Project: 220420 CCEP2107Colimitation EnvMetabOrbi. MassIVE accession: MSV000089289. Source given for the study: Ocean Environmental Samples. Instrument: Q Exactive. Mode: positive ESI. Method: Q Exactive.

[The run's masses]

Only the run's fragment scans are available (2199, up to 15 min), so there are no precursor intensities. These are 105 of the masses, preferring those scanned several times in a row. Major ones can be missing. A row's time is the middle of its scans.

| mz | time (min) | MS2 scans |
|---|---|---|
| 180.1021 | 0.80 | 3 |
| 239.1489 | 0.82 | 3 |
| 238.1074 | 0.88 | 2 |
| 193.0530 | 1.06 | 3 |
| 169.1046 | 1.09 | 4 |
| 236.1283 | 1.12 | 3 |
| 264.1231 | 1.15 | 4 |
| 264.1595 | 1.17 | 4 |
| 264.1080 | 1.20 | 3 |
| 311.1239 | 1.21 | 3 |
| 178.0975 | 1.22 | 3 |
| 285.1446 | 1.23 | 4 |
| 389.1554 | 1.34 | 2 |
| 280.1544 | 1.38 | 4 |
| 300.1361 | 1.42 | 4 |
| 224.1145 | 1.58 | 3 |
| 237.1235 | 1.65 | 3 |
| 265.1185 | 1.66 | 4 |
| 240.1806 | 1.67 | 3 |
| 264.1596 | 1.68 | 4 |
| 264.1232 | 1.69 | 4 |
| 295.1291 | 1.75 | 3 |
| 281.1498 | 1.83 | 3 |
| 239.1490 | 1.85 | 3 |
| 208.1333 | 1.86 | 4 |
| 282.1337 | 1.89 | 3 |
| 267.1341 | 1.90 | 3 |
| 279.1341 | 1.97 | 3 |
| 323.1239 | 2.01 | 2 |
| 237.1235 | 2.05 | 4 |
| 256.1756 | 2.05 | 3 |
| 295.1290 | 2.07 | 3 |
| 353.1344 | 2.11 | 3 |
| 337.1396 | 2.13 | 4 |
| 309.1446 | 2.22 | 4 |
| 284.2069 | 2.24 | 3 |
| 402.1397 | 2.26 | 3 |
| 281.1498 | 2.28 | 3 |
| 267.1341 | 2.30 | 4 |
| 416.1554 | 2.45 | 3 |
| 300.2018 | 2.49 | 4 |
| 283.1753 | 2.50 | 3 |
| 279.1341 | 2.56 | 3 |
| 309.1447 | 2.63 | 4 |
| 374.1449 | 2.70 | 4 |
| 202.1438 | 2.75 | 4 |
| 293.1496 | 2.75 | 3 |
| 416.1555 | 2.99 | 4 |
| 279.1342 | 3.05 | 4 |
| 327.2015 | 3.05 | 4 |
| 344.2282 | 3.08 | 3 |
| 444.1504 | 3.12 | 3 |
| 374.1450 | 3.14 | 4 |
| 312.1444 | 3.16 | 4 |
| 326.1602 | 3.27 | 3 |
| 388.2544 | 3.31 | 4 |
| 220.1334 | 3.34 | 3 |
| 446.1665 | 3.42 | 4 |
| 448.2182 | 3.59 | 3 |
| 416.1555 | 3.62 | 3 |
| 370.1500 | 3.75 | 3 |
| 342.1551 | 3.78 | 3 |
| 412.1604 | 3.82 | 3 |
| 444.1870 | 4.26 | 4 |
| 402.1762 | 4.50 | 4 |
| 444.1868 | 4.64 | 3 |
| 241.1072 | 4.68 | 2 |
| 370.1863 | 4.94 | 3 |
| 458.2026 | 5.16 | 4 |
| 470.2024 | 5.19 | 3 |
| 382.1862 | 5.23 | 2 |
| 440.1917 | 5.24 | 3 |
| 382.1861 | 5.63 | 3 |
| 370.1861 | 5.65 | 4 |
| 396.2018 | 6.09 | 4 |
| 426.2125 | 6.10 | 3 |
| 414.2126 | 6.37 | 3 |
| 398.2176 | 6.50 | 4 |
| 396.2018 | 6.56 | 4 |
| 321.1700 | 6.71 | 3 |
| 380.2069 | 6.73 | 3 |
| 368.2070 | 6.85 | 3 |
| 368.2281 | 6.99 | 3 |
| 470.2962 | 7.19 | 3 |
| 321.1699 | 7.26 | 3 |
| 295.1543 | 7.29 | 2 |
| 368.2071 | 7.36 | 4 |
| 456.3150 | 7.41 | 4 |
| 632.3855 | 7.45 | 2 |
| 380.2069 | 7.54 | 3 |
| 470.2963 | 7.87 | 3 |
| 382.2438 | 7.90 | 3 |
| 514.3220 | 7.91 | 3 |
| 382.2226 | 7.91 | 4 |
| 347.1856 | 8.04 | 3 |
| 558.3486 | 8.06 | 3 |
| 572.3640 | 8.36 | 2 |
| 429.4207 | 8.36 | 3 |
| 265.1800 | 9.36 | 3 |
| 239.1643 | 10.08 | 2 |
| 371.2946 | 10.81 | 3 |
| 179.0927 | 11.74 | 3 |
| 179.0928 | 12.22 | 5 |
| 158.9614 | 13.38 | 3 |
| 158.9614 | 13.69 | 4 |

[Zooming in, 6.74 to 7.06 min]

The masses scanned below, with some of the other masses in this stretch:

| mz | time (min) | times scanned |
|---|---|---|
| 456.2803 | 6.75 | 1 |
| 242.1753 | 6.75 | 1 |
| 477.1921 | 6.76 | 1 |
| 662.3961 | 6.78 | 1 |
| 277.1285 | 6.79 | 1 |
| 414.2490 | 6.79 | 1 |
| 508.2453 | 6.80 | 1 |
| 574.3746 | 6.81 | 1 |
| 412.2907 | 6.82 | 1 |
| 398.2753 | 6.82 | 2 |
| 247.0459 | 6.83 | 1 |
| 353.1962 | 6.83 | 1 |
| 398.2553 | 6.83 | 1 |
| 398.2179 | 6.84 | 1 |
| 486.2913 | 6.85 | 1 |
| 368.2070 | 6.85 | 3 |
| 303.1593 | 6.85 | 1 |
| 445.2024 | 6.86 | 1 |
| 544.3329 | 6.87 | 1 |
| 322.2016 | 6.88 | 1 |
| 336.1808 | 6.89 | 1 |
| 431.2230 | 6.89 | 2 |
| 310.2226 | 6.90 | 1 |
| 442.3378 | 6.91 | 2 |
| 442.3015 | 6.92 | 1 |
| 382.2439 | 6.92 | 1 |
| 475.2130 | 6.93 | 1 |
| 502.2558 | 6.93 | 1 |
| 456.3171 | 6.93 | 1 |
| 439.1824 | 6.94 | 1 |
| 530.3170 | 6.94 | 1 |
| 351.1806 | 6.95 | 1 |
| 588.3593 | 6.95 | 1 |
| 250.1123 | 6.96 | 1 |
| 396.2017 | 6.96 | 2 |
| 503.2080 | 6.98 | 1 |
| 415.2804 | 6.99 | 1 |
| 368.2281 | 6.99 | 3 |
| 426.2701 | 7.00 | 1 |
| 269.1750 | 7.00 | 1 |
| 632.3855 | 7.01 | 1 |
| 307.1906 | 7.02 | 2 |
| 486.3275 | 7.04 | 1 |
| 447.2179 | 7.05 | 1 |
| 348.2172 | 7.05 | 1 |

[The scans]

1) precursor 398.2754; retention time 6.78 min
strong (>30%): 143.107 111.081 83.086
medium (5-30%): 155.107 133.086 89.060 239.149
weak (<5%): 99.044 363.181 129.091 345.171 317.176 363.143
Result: Likely formula C18H36O8 ([M+NH4]+, ion C18H40NO8+). Confidence 0.98.
Fragment ions:
83.086 C6H11+
89.060 C4H9O2+
99.044 C5H7O2+
111.081 C7H11O+
133.086 C6H13O3+
143.107 C8H15O2+
155.107 C9H15O2+
239.149 C10H23O6+ loss of C8H17NO2

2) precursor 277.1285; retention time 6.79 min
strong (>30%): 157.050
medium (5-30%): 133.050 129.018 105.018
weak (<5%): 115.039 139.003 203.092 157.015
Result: Triethyl citrate, C12H20O7, [M+H]+, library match (level 2). SMILES CCOC(=O)CC(O)(CC(=O)OCC)C(=O)OCC Stereochemistry is not determined.
Fragment ions:
105.018 C3H5O4+ loss of C9H16O3
115.039 C5H7O3+ loss of C7H14O4
129.018 C5H5O4+ loss of C7H16O3
133.050 C5H9O4+ loss of C7H12O3
157.050 C7H9O4+ loss of C5H12O3
203.092 C9H15O5+ loss of C3H6O2

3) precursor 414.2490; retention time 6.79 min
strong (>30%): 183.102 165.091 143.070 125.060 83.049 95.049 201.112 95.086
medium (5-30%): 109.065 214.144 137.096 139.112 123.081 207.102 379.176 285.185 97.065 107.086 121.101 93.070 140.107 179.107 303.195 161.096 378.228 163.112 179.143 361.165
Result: Likely formula C21H35NO7 ([M+H]+, ion C21H36NO7+). Confidence 0.90.
Fragment ions:
83.049 C5H7O+
93.070 C7H9+
95.049 C6H7O+
95.086 C7H11+
97.065 C6H9O+
107.086 C8H11+
109.065 C7H9O+
121.101 C9H13+
123.081 C8H11O+
125.060 C7H9O2+
137.096 C9H13O+
139.112 C9H15O+
140.107 C8H14NO+
143.070 C7H11O3+
161.096 C11H13O+
163.112 C11H15O+
165.091 C10H13O2+
179.107 C11H15O2+
179.143 C12H19O+
183.102 C10H15O3+
201.112 C10H17O4+
207.102 C12H15O3+
214.144 C11H20NO3+
285.185 C19H25O2+
303.195 C19H27O3+
378.228 C21H32NO5+ loss of 2 H2O

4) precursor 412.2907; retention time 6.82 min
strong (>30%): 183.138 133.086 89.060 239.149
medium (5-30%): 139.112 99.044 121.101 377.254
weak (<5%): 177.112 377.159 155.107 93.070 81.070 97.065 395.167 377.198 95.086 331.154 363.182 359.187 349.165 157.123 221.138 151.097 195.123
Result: Likely formula C19H38O8 ([M+NH4]+, ion C19H42NO8+). Confidence 0.96.
Fragment ions:
89.060 C4H9O2+
99.044 C5H7O2+
121.101 C9H13+
133.086 C6H13O3+
139.112 C9H15O+
155.107 C9H15O2+
177.112 C8H17O4+
183.138 C11H19O2+
239.149 C10H23O6+ loss of C9H19NO2
377.254 C19H37O7+ loss of H2O + NH3

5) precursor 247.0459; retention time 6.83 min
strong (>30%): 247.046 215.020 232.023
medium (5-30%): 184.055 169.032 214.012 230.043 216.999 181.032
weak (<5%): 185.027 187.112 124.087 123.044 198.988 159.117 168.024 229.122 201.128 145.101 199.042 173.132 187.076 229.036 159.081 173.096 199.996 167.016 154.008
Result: Likely formula C10H14O3S2 ([M+H]+, ion C10H15O3S2+). Confidence 0.95.
Chance of each structure for C10H14O3S2 [M+H]+:
COc1cc([S+](C)[O-])c(OC)cc1SC (in silico): 0.16
something else: 0.84
Fragment ions:
123.044 C7H7O2+ loss of C3H8OS2
169.032 C8H9O2S+ loss of C2H6OS
181.032 C9H9O2S+
184.055 C9H12O2S+•
185.027 C8H9O3S+ loss of C2H6S
198.988 C8H7O2S2+
214.012 C9H10O2S2+•
215.020 C9H11O2S2+ loss of CH4O
216.999 C8H9O3S2+ loss of C2H6
230.043 C10H14O2S2+•
232.023 C9H12O3S2+•
247.046 C10H15O3S2+ (precursor)

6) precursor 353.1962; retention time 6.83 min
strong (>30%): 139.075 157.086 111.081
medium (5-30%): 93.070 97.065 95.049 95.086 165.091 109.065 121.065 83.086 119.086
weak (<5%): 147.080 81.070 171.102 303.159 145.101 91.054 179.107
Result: Likely formula C19H28O6 ([M+H]+, ion C19H29O6+). Confidence 0.95.
Fragment ions:
81.070 C6H9+
83.086 C6H11+
93.070 C7H9+
95.049 C6H7O+
95.086 C7H11+
97.065 C6H9O+
109.065 C7H9O+
111.081 C7H11O+
119.086 C9H11+
121.065 C8H9O+
139.075 C8H11O2+
147.080 C10H11O+
157.086 C8H13O3+ loss of C11H16O3
165.091 C10H13O2+ loss of C9H16O4

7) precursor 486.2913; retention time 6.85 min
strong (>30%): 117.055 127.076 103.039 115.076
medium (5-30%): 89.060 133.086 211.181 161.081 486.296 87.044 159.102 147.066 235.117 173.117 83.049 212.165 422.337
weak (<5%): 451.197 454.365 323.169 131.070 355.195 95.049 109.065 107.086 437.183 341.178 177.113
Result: Likely formula C21H40O11 ([M+NH4]+, ion C21H44NO11+). Confidence 0.96.
Fragment ions:
83.049 C5H7O+
87.044 C4H7O2+
89.060 C4H9O2+
103.039 C4H7O3+
115.076 C6H11O2+
117.055 C5H9O3+
127.076 C7H11O2+
131.070 C6H11O3+
133.086 C6H13O3+
147.066 C6H11O4+
159.102 C8H15O3+
161.081 C7H13O4+
173.117 C9H17O3+
212.165 C12H22NO2+
235.117 C10H19O6+
323.169 C14H27O8+ loss of C7H17NO3
486.296 C21H44NO11+ (precursor)

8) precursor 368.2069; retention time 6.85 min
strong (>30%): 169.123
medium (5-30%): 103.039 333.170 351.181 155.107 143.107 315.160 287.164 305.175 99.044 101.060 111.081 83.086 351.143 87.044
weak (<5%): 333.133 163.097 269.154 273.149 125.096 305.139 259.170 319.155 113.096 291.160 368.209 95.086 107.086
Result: Likely formula C19H26O6 ([M+NH4]+, ion C19H30NO6+). Confidence 0.97.
Fragment ions:
83.086 C6H11+
87.044 C4H7O2+
99.044 C5H7O2+
101.060 C5H9O2+
103.039 C4H7O3+
111.081 C7H11O+
125.096 C8H13O+
143.107 C8H15O2+
155.107 C9H15O2+
163.097 C7H15O4+
169.123 C10H17O2+ loss of C9H13NO4
269.154 C18H21O2+
273.149 C17H21O3+
287.164 C18H23O3+
305.175 C18H25O4+ loss of CH5NO2
315.160 C19H23O4+ loss of 2 H2O + NH3
333.170 C19H25O5+ loss of H2O + NH3
351.181 C19H27O6+ loss of NH3
368.209 C19H30NO6+ (precursor)

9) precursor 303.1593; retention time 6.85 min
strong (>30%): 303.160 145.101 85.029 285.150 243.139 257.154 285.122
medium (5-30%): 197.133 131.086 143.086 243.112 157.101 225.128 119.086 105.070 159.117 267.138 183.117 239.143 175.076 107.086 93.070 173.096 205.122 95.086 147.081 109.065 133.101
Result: The ion is C18H23O4+. May be an in-source fragment. Confidence 1.00.
Fragment ions:
85.029 C4H5O2+
93.070 C7H9+
95.086 C7H11+
105.070 C8H9+ loss of C10H14O4
107.086 C8H11+ loss of C10H12O4
109.065 C7H9O+ loss of C11H14O3
119.086 C9H11+ loss of C9H12O4
131.086 C10H11+ loss of C8H12O4
133.101 C10H13+ loss of C8H10O4
143.086 C11H11+ loss of C7H12O4
145.101 C11H13+ loss of C7H10O4
147.081 C10H11O+ loss of C8H12O3
157.101 C12H13+ loss of C6H10O4
159.117 C12H15+ loss of C6H8O4
173.096 C12H13O+ loss of C6H10O3
175.076 C11H11O2+ loss of C7H12O2
183.117 C14H15+ loss of C4H8O4
197.133 C15H17+ loss of C3H6O4
205.122 C13H17O2+ loss of C5H6O2
225.128 C16H17O+ loss of C2H6O3
239.143 C17H19O+ loss of CH2O2 + H2O
243.139 C16H19O2+ loss of C2H4O2
257.154 C17H21O2+ loss of CH2O2
267.138 C18H19O2+ loss of 2 H2O
285.150 C18H21O3+ loss of H2O
303.160 C18H23O4+ (precursor)

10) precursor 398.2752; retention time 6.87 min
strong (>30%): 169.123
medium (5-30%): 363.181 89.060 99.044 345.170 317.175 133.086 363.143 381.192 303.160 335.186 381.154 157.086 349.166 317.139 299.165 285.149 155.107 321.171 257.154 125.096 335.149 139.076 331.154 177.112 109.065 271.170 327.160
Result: Likely formula C18H36O8 ([M+NH4]+, ion C18H40NO8+). Confidence 0.96. Likely class: Fatty Acyls.
Fragment ions:
89.060 C4H9O2+
99.044 C5H7O2+
109.065 C7H9O+
125.096 C8H13O+
133.086 C6H13O3+
139.076 C8H11O2+
155.107 C9H15O2+
157.086 C8H13O3+
169.123 C10H17O2+
177.112 C8H17O4+

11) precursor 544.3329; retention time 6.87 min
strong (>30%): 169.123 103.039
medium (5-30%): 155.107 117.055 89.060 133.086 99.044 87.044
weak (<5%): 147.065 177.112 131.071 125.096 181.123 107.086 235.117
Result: Likely formula C24H46O12 ([M+NH4]+, ion C24H50NO12+). Confidence 0.99. Likely class: Carboxylic acids and derivatives.
Fragment ions:
87.044 C4H7O2+
89.060 C4H9O2+
99.044 C5H7O2+
103.039 C4H7O3+
117.055 C5H9O3+
133.086 C6H13O3+
147.065 C6H11O4+
155.107 C9H15O2+
169.123 C10H17O2+

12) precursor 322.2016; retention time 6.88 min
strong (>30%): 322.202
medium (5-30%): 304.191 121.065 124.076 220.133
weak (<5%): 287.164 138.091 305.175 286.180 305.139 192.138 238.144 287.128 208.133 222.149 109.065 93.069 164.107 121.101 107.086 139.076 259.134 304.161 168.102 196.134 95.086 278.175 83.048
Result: The ion is C18H28NO4+. Confidence 1.00.
Fragment ions:
83.048 C5H7O+
95.086 C7H11+
107.086 C8H11+
109.065 C7H9O+
121.065 C8H9O+
121.101 C9H13+
124.076 C7H10NO+ loss of C11H18O3
138.091 C8H12NO+ loss of C10H16O3
139.076 C8H11O2+ loss of C10H17NO2
164.107 C10H14NO+ loss of C8H14O3
168.102 C9H14NO2+ loss of C9H14O2
192.138 C12H18NO+ loss of C6H10O3
196.134 C11H18NO2+ loss of C7H10O2
208.133 C12H18NO2+ loss of C6H10O2
220.133 C13H18NO2+ loss of C5H10O2
222.149 C13H20NO2+ loss of C5H8O2
238.144 C13H20NO3+ loss of C5H8O
259.134 C16H19O3+
278.175 C16H24NO3+ loss of C2H4O
286.180 C18H24NO2+ loss of 2 H2O
287.164 C18H23O3+ loss of H2O + NH3
304.191 C18H26NO3+ loss of H2O
305.175 C18H25O4+ loss of NH3
322.202 C18H28NO4+ (precursor)

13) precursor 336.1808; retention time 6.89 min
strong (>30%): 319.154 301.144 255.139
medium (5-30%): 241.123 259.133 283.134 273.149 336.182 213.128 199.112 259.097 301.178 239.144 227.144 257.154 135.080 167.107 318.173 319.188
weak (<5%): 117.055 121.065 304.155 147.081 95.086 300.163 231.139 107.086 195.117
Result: Likely formula C18H22O5 ([M+NH4]+, ion C18H26NO5+). Confidence 0.98.
Fragment ions:
95.086 C7H11+
107.086 C8H11+
117.055 C5H9O3+
121.065 C8H9O+
135.080 C9H11O+
147.081 C10H11O+ loss of C8H15NO4
167.107 C10H15O2+ loss of C8H11NO3
199.112 C14H15O+ loss of C4H11NO4
213.128 C15H17O+ loss of C3H9NO4
227.144 C16H19O+ loss of C2H7NO4
231.139 C15H19O2+ loss of C3H7NO3
239.144 C17H19O+
241.123 C16H17O2+
255.139 C17H19O2+
257.154 C17H21O2+ loss of CH5NO3
259.097 C15H15O4+
259.133 C16H19O3+ loss of C2H7NO2
273.149 C17H21O3+ loss of CH5NO2
283.134 C18H19O3+ loss of 2 H2O + NH3
301.144 C18H21O4+ loss of H2O + NH3
304.155 C17H22NO4+ loss of CH4O
319.154 C18H23O5+ loss of NH3
336.182 C18H26NO5+ (precursor)

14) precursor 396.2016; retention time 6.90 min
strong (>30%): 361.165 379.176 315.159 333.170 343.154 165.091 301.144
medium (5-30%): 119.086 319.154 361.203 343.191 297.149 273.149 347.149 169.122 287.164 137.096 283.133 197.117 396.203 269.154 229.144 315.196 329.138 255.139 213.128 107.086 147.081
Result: Likely formula C20H26O7 ([M+NH4]+, ion C20H30NO7+). Confidence 0.97.
Fragment ions:
107.086 C8H11+
119.086 C9H11+
137.096 C9H13O+
147.081 C10H11O+
165.091 C10H13O2+
169.122 C10H17O2+
197.117 C11H17O3+ loss of C9H13NO4
213.128 C15H17O+ loss of C5H13NO6
229.144 C12H21O4+ loss of C8H9NO3
255.139 C17H19O2+
269.154 C18H21O2+
273.149 C17H21O3+ loss of C3H9NO4
283.133 C18H19O3+
287.164 C18H23O3+ loss of C2H7NO4
297.149 C19H21O3+
301.144 C18H21O4+
315.159 C19H23O4+
319.154 C18H23O5+ loss of C2H7NO2
329.138 C19H21O5+
333.170 C19H25O5+ loss of CH5NO2
343.154 C20H23O5+ loss of 2 H2O + NH3
347.149 C19H23O6+
361.165 C20H25O6+ loss of H2O + NH3
379.176 C20H27O7+ loss of NH3
396.203 C20H30NO7+ (precursor)

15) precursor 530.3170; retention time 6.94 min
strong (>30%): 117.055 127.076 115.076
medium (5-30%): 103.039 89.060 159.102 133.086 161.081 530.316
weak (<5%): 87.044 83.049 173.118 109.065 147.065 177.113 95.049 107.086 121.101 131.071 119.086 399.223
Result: Likely formula C23H44O12 ([M+NH4]+, ion C23H48NO12+). Confidence 0.88.
Chance of each structure:
C=COCCOCCOCCOCCOCCOCCOCCOCCOCCOCC(=O)OC as [M+NH4]+: 0.39
COC(=O)COCCOCCOCCOCCOCCOCCOCCOCCOCCOCCN as [M+H]+: 0.03
COC(=O)COCCOCCOCCOCCOCCOCCOCCOCC(=O)OC(C)(C)C as [M+NH4]+: 0.03
something else: 0.55
Fragment ions:
83.049 C5H7O+
87.044 C4H7O2+
89.060 C4H9O2+
103.039 C4H7O3+
115.076 C6H11O2+
117.055 C5H9O3+
127.076 C7H11O2+
133.086 C6H13O3+
159.102 C8H15O3+
161.081 C7H13O4+
530.316 C23H48NO12+ (precursor)

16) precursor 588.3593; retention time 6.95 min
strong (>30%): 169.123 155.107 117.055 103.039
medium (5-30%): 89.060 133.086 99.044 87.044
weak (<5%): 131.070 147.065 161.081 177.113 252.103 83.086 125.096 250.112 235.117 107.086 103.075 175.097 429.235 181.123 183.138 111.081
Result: Likely formula C26H50O13 ([M+NH4]+, ion C26H54NO13+). Confidence 0.98.
Fragment ions:
87.044 C4H7O2+
89.060 C4H9O2+
99.044 C5H7O2+
103.039 C4H7O3+
117.055 C5H9O3+
131.070 C6H11O3+
133.086 C6H13O3+
147.065 C6H11O4+
155.107 C9H15O2+
161.081 C7H13O4+
169.123 C10H17O2+

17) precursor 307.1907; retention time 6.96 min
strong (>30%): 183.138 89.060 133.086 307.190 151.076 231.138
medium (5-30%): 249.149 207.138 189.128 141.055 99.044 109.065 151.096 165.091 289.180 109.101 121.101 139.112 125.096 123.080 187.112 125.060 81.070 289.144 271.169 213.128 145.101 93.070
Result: The ion is C18H27O4+. Confidence 0.98.
Fragment ions:
81.070 C6H9+
93.070 C7H9+
99.044 C5H7O2+
109.065 C7H9O+ loss of C11H18O3
109.101 C8H13+ loss of C10H14O4
121.101 C9H13+ loss of C9H14O4
123.080 C8H11O+ loss of C10H16O3
125.060 C7H9O2+ loss of C11H18O2
125.096 C8H13O+ loss of C10H14O3
139.112 C9H15O+ loss of C9H12O3
141.055 C7H9O3+ loss of C11H18O
145.101 C11H13+ loss of C7H14O4
151.076 C9H11O2+ loss of C9H16O2
151.096 C6H15O4+ loss of C12H12
165.091 C10H13O2+ loss of C8H14O2
183.138 C11H19O2+ loss of C7H8O2
187.112 C13H15O+ loss of C5H12O3
189.128 C13H17O+ loss of C5H10O3
207.138 C13H19O2+ loss of C5H8O2
213.128 C15H17O+
231.138 C15H19O2+ loss of C3H8O2
249.149 C15H21O3+ loss of C3H6O
271.169 C18H23O2+ loss of 2 H2O
289.180 C18H25O3+ loss of H2O
307.190 C18H27O4+ (precursor)

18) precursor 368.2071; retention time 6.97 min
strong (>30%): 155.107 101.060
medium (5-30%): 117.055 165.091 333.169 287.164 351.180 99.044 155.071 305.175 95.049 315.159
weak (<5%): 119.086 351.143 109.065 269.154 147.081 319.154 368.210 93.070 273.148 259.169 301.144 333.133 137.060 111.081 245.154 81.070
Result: Likely formula C19H26O6 ([M+NH4]+, ion C19H30NO6+). Confidence 0.85.
Fragment ions:
95.049 C6H7O+
99.044 C5H7O2+
101.060 C5H9O2+
117.055 C5H9O3+
119.086 C9H11+
155.071 C8H11O3+
155.107 C9H15O2+
165.091 C10H13O2+
287.164 C18H23O3+
305.175 C18H25O4+ loss of CH5NO2
315.159 C19H23O4+ loss of 2 H2O + NH3
333.169 C19H25O5+ loss of H2O + NH3
351.180 C19H27O6+ loss of NH3
368.210 C19H30NO6+ (precursor)

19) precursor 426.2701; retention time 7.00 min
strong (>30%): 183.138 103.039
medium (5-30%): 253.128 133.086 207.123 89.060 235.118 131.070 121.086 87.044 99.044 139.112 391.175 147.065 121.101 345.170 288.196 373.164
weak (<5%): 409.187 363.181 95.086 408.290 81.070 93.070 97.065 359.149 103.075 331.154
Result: Likely formula C19H36O9 ([M+NH4]+, ion C19H40NO9+). Confidence 0.75.
Fragment ions:
81.070 C6H9+
87.044 C4H7O2+
89.060 C4H9O2+
95.086 C7H11+
99.044 C5H7O2+
103.039 C4H7O3+
121.086 C5H13O3+
121.101 C9H13+
131.070 C6H11O3+
133.086 C6H13O3+
139.112 C9H15O+
147.065 C6H11O4+
183.138 C11H19O2+
207.123 C9H19O5+
235.118 C10H19O6+ loss of C9H21NO3
253.128 C10H21O7+ loss of C9H19NO2

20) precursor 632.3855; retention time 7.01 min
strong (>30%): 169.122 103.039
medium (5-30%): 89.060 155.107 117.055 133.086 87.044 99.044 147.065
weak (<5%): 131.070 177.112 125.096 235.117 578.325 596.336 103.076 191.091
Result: Likely formula C28H54O14 ([M+NH4]+, ion C28H58NO14+). Confidence 0.97.
Fragment ions:
87.044 C4H7O2+
89.060 C4H9O2+
99.044 C5H7O2+
103.039 C4H7O3+
117.055 C5H9O3+
131.070 C6H11O3+
133.086 C6H13O3+
147.065 C6H11O4+
155.107 C9H15O2+
169.122 C10H17O2+

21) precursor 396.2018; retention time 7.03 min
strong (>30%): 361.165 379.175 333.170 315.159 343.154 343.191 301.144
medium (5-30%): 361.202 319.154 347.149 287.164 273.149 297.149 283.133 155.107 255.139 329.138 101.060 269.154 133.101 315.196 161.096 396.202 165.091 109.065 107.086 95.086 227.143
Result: Likely formula C20H26O7 ([M+NH4]+, ion C20H30NO7+). Confidence 0.98.
Fragment ions:
95.086 C7H11+
101.060 C5H9O2+
107.086 C8H11+
109.065 C7H9O+
133.101 C10H13+
155.107 C9H15O2+
161.096 C11H13O+
165.091 C10H13O2+
227.143 C16H19O+ loss of C4H11NO6
269.154 C18H21O2+
273.149 C17H21O3+ loss of C3H9NO4
283.133 C18H19O3+
287.164 C18H23O3+ loss of C2H7NO4
297.149 C19H21O3+
301.144 C18H21O4+
315.159 C19H23O4+
319.154 C18H23O5+ loss of C2H7NO2
329.138 C19H21O5+
333.170 C19H25O5+ loss of CH5NO2
343.154 C20H23O5+ loss of 2 H2O + NH3
347.149 C19H23O6+
361.165 C20H25O6+ loss of H2O + NH3
379.175 C20H27O7+ loss of NH3
396.202 C20H30NO7+ (precursor)

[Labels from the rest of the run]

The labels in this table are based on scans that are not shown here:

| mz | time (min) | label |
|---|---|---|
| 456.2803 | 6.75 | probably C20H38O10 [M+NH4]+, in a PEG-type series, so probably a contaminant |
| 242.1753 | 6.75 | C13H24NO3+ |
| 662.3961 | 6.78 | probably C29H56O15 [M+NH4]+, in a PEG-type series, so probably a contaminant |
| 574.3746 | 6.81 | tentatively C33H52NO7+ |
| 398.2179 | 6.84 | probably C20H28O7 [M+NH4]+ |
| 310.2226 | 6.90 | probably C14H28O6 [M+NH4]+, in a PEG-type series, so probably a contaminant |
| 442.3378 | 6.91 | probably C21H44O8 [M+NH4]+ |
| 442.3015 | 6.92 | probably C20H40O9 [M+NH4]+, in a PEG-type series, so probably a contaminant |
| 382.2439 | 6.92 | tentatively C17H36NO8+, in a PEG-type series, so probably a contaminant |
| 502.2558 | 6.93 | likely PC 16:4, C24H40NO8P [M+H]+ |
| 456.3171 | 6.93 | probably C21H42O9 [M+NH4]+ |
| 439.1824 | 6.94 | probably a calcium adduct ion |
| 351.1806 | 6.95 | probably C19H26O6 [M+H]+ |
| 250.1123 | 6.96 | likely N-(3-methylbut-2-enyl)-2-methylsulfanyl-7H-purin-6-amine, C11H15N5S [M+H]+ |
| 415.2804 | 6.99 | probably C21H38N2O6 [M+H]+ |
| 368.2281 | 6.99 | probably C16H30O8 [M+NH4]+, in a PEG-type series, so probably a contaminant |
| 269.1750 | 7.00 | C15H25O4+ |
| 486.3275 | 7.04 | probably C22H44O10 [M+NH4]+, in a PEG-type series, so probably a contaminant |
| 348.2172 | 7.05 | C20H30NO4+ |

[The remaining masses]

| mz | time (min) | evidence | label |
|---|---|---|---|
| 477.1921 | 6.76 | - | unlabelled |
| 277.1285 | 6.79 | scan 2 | putatively Triethyl citrate, C12H20O7 [M+H]+, usually a lab contaminant |
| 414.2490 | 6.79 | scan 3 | probably C21H35NO7 [M+H]+ |
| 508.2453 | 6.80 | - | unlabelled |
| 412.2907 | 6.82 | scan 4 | probably C19H38O8 [M+NH4]+ |
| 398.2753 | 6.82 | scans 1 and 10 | probably C18H36O8 [M+NH4]+, in a PEG-type series, so probably a contaminant |
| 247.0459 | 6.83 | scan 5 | probably C10H14O3S2 [M+H]+ |
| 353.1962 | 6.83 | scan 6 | probably C19H28O6 [M+H]+ |
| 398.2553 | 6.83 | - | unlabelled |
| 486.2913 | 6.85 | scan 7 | probably C21H40O11 [M+NH4]+, in a PEG-type series, so probably a contaminant |
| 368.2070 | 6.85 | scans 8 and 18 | probably C19H26O6 [M+NH4]+ |
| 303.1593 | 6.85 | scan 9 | C18H23O4+ |
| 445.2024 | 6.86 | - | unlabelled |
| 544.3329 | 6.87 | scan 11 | probably C24H46O12 [M+NH4]+, in a PEG-type series, so probably a contaminant |
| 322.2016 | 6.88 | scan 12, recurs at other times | C18H28NO4+ (perhaps background, or a peak's tail) |
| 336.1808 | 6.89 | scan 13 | probably C18H22O5 [M+NH4]+ |
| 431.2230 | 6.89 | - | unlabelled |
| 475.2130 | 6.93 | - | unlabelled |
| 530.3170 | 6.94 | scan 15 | probably C23H44O12 [M+NH4]+, in a PEG-type series, so probably a contaminant |
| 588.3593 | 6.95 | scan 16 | probably C26H50O13 [M+NH4]+, in a PEG-type series, so probably a contaminant |
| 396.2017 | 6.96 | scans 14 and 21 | probably C20H26O7 [M+NH4]+ |
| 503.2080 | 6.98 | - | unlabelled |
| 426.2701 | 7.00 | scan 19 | probably C19H36O9 [M+NH4]+, in a PEG-type series, so probably a contaminant |
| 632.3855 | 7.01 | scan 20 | probably C28H54O14 [M+NH4]+, in a PEG-type series, so probably a contaminant |
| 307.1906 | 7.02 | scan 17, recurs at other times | C18H27O4+ (perhaps background, or a peak's tail) |
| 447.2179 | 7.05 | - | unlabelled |